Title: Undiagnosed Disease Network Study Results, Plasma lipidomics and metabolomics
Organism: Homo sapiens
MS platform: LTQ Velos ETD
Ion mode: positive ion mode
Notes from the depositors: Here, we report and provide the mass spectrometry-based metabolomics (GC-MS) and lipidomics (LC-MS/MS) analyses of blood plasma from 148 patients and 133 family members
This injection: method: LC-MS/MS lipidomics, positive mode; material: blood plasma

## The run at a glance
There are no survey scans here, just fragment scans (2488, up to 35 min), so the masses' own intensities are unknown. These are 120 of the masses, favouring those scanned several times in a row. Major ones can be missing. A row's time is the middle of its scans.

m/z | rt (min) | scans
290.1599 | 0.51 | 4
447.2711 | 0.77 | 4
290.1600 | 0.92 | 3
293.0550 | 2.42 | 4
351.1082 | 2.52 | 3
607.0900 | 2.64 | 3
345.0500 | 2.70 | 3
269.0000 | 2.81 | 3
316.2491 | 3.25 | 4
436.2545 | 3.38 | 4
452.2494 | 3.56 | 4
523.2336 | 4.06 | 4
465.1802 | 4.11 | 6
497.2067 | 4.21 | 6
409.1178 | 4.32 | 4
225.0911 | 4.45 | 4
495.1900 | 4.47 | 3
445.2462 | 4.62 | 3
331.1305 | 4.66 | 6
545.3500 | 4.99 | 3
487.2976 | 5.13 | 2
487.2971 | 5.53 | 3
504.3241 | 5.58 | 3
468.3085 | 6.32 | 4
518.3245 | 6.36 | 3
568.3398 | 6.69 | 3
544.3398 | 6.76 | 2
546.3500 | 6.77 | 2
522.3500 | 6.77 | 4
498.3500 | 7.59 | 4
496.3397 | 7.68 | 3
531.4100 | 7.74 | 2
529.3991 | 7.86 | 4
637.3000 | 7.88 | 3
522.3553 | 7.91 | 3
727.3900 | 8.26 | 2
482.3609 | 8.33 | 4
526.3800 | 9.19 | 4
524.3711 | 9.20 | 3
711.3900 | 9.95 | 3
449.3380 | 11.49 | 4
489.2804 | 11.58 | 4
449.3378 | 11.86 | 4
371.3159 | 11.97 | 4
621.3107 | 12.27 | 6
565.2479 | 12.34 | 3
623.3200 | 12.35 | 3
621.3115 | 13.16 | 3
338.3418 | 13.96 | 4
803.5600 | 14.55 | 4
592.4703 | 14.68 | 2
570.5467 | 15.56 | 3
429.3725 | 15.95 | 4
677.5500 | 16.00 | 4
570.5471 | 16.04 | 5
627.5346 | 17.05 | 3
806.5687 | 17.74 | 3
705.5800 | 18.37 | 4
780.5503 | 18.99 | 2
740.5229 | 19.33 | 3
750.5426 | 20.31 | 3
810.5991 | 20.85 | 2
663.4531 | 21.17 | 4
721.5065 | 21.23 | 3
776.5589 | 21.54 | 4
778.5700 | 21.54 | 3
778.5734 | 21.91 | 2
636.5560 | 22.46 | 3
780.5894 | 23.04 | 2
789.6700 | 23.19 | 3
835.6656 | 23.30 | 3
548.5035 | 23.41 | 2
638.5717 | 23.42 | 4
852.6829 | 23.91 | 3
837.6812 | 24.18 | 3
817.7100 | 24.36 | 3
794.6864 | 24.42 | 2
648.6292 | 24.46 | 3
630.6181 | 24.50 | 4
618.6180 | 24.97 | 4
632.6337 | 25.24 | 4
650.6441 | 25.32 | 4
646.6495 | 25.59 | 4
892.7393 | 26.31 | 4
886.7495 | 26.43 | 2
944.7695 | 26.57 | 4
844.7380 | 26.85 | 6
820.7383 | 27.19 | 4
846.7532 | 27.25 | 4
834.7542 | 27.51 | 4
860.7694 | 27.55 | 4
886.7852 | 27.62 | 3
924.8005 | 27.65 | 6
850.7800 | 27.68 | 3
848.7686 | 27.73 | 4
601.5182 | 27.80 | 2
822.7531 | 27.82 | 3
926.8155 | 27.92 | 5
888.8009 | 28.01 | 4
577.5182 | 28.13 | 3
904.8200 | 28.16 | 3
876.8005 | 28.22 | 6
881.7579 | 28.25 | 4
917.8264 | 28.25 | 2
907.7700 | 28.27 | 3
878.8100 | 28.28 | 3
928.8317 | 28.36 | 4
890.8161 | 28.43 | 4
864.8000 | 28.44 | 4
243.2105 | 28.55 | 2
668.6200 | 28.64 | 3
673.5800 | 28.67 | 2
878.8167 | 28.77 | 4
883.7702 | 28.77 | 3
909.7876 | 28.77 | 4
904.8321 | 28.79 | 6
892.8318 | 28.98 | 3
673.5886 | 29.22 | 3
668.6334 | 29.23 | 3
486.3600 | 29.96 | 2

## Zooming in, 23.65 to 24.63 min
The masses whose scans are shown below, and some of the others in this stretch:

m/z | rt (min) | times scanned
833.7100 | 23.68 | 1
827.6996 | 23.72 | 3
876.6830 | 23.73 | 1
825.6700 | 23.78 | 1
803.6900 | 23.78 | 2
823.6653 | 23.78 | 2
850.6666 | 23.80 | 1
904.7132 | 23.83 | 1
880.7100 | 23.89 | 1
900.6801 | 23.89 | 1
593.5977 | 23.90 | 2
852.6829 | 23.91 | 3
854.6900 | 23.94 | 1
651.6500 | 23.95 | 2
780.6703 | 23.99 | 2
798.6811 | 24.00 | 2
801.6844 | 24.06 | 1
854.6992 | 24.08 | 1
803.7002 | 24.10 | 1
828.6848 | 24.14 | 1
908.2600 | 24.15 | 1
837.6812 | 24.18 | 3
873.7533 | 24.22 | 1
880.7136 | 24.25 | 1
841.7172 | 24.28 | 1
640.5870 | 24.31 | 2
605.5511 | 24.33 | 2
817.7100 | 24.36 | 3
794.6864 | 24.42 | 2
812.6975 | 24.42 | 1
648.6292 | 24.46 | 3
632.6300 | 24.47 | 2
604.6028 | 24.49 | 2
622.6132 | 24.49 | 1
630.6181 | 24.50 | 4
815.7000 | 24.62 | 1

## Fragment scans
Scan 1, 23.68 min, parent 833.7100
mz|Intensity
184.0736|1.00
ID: A weak lead: PC O-39:1, C47H94NO7P, [M+NH4]+. This scan alone may not settle the call. Estimated probability 0.67.
Peak assignments: m/z 184.0736 C5H15NO4P+

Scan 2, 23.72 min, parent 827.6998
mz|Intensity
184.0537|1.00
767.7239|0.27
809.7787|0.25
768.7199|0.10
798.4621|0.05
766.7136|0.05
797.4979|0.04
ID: Ion formula probably C48H96N2O6P+. This scan alone may not settle the call.

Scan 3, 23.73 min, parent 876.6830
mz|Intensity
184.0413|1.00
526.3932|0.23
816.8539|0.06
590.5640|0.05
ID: Ion formula probably C52H95NO7P+. This scan alone may not settle the call. Much of the strong signal is not assigned to this ion.

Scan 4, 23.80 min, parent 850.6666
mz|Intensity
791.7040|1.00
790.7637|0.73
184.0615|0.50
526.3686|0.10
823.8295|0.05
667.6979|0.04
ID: Ion formula probably C50H93NO7P+. This scan alone may not settle the call.

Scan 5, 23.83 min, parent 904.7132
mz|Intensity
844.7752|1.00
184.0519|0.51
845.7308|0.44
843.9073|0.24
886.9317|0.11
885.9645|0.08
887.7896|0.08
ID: Ion formula probably C54H99NO7P+. This scan alone may not settle the call.

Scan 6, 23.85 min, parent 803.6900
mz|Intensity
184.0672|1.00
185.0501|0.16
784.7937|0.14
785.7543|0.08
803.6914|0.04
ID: Ion formula probably C46H94N2O6P+. The selected precursor is its M+2 isotope peak.

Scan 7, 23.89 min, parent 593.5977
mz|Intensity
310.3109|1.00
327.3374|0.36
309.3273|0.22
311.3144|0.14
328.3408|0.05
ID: [M+H]+ of C38H76N2O2; probably CCCCCCCCCCCCCCCCCC(=O)NCCNC(=O)CCCCCCCCCCCCCCCCC or a near isomer. Estimated probability 0.75. Class: Fatty Acyls.
Peak assignments: m/z 309.3273 C20H41N2+; m/z 310.3109 C20H40NO+; m/z 327.3374 C20H43N2O+

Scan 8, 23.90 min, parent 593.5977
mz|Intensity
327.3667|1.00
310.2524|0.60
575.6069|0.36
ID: Ion formula probably C38H77N2O2+. This scan alone may not settle the call. Much of the strong signal is not assigned to this ion.

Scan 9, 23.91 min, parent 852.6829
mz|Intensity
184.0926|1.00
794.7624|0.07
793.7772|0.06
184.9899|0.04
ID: Ion formula C50H95NO7P+; adduct and structure open. This scan alone may not settle the call. Much of the strong signal is not assigned to this ion.

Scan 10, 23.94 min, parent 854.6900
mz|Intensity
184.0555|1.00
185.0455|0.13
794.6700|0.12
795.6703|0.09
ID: Ion formula probably C50H95NO7P+. The selected precursor is its M+2 isotope peak.

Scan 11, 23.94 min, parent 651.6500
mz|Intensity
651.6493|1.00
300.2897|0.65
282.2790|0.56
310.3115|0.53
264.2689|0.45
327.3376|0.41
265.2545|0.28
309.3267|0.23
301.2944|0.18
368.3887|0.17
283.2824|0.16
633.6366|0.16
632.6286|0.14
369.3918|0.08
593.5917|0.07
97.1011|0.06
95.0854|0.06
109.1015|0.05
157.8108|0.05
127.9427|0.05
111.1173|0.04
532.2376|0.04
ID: Reads as inorganic or metal-containing ion. This scan alone may not settle the call. Estimated probability 0.78.

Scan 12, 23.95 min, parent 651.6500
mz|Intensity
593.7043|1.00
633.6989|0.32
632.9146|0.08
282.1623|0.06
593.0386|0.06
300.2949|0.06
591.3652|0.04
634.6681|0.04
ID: Reads as inorganic or metal-containing ion. This scan alone may not settle the call. Estimated probability 0.78.

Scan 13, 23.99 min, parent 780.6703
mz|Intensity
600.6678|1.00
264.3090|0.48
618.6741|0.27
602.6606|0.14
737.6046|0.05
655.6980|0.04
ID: Ion formula C47H90NO7+; adduct and structure open. This scan alone may not settle the call.

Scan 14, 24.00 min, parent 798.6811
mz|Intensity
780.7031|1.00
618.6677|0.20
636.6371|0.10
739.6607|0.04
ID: Ion formula C47H92NO8+; adduct and structure open. This scan alone may not settle the call. Much of the strong signal is not assigned to this ion.

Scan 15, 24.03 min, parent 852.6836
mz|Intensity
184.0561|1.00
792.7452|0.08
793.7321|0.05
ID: Ion formula probably C50H95NO7P+. This scan alone may not settle the call.

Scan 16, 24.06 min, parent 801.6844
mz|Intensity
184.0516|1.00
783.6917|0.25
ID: Ion formula probably C46H94N2O6P+. Estimated probability 0.75.

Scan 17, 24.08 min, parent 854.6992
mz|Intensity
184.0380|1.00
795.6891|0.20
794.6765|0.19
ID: Ion formula probably C50H97NO7P+. This scan alone may not settle the call.

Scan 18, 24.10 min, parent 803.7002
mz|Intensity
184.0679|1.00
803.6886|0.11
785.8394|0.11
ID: Ion formula C46H96N2O6P+; adduct and structure open.

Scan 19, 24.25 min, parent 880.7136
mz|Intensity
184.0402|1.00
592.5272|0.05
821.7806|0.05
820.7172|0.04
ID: Ion C52H99NO7P+, likely [M+H]+ of C52H98NO7P; structure open. Estimated probability 0.72.
Peak assignments: m/z 184.0402 C11H6NO2+

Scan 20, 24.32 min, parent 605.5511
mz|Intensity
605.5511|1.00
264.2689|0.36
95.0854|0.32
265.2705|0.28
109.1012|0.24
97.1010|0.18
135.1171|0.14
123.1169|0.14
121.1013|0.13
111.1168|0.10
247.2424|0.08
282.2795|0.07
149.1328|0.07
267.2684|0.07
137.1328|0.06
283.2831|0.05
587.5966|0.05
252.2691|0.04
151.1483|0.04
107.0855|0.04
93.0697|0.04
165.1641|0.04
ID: Ion formula probably C39H73O4+. Estimated probability 0.87. Class: Glycerolipids. This scan alone may not settle the call.
Peak assignments: m/z 93.0697 C7H9+; m/z 95.0854 C7H11+; m/z 97.1010 C7H13+; m/z 107.0855 C8H11+; m/z 109.1012 C8H13+; m/z 111.1168 C8H15+; m/z 121.1013 C9H13+; m/z 123.1169 C9H15+; m/z 135.1171 C10H15+; m/z 137.1328 C10H17+; m/z 149.1328 C11H17+; m/z 151.1483 C11H19+; m/z 165.1641 C12H21+; m/z 247.2424 C18H31+; m/z 267.2684 C18H35O+; m/z 605.5511 C39H73O4+ (precursor)

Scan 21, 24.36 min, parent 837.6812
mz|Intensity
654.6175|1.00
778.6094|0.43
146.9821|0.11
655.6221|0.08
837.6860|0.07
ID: Likely the lipid SM 42:1;O2 (C47H95N2O6P, [M+Na]+). Estimated probability 0.82.
Peak assignments: m/z 146.9821 C2H5NaO4P+; m/z 778.6094 C44H86NNaO6P+ (loss of C3H9N); m/z 837.6860 C47H95N2NaO6P+ (precursor)

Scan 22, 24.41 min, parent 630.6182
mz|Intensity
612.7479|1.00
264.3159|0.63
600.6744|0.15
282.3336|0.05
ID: Ion formula C42H80NO2+; adduct and structure open. This scan alone may not settle the call. Much of the strong signal is not assigned to this ion.

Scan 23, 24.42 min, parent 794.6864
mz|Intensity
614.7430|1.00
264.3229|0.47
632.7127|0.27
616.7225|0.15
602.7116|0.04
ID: Ion formula C48H92NO7+; adduct and structure open. This scan alone may not settle the call. Much of the strong signal is not assigned to this ion.

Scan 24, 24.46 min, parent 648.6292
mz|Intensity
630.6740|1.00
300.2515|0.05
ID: Ion formula C42H82NO3+; adduct and structure open. This scan alone may not settle the call. Much of the strong signal is not assigned to this ion.

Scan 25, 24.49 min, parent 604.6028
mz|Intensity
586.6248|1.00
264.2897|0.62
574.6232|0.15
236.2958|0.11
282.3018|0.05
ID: Reads as inorganic or metal-containing ion. Estimated probability 0.80.

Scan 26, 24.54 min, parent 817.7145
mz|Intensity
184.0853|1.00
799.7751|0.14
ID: A weak lead: SM 42:0;O2, C47H97N2O6P, [M+H]+. This scan alone may not settle the call. Estimated probability 0.68.

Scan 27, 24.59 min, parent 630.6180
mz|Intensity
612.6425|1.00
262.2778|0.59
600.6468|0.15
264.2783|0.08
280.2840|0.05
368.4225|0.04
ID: Ion formula probably C42H80NO2+. This ion alone may not settle the call. Much of the strong signal is not assigned to this ion.

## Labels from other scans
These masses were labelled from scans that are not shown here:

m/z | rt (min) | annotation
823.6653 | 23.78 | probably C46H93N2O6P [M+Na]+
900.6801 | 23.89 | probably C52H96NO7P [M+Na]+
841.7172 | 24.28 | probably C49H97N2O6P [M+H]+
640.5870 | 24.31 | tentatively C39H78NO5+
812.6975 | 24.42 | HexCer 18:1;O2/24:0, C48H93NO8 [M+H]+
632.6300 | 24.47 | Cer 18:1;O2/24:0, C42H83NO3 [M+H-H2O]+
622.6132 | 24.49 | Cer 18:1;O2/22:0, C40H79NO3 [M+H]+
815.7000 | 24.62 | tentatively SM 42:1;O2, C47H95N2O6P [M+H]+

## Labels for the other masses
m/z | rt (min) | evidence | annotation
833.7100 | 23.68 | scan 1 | tentatively PC O-39:1, C47H94NO7P [M+NH4]+
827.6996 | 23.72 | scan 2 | tentatively C48H96N2O6P+
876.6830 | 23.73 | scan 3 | tentatively C52H95NO7P+ (the spectrum may be mixed)
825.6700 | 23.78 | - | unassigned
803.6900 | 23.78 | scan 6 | perhaps an isotope peak of C46H94N2O6P+
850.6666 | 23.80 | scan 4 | tentatively C50H93NO7P+
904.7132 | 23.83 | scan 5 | tentatively C54H99NO7P+
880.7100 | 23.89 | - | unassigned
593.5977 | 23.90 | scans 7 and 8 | likely CCCCCCCCCCCCCCCCCC(=O)NCCNC(=O)CCCCCCCCCCCCCCCCC or an isomer, C38H76N2O2 [M+H]+, usually a lab contaminant
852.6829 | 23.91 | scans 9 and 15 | probably C50H95NO7P+ (the spectrum may be mixed)
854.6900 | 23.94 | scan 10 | perhaps an isotope peak of C50H95NO7P+
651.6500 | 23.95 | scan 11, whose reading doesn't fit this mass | unassigned
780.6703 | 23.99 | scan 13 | probably C47H90NO7+
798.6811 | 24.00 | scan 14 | probably C47H92NO8+ (the spectrum may be mixed)
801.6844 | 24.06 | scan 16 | tentatively C46H94N2O6P+
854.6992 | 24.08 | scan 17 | tentatively C50H97NO7P+
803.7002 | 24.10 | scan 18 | probably C46H96N2O6P+
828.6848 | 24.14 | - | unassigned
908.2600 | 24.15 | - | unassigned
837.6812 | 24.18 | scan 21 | likely SM 42:1;O2, C47H95N2O6P [M+Na]+
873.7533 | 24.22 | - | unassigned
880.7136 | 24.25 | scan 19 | probably C52H98NO7P [M+H]+
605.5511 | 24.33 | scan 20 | tentatively C39H73O4+
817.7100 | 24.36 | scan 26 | tentatively SM 42:0;O2, C47H97N2O6P [M+H]+
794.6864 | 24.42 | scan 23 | probably C48H92NO7+ (the spectrum may be mixed)
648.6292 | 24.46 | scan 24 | probably C42H82NO3+ (the spectrum may be mixed)
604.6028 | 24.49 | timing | probably [M+H-H2O]+ of the molecule that gives 622.6132 (Cer 18:1;O2/22:0)
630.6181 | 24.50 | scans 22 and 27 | probably C42H80NO2+ (the spectrum may be mixed)

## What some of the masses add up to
- At 24.49 min, 2 masses probably come from one molecule, Cer 18:1;O2/22:0 (C40H79NO3): 622.6132 [M+H]+ and 604.6028 [M+H-H2O]+.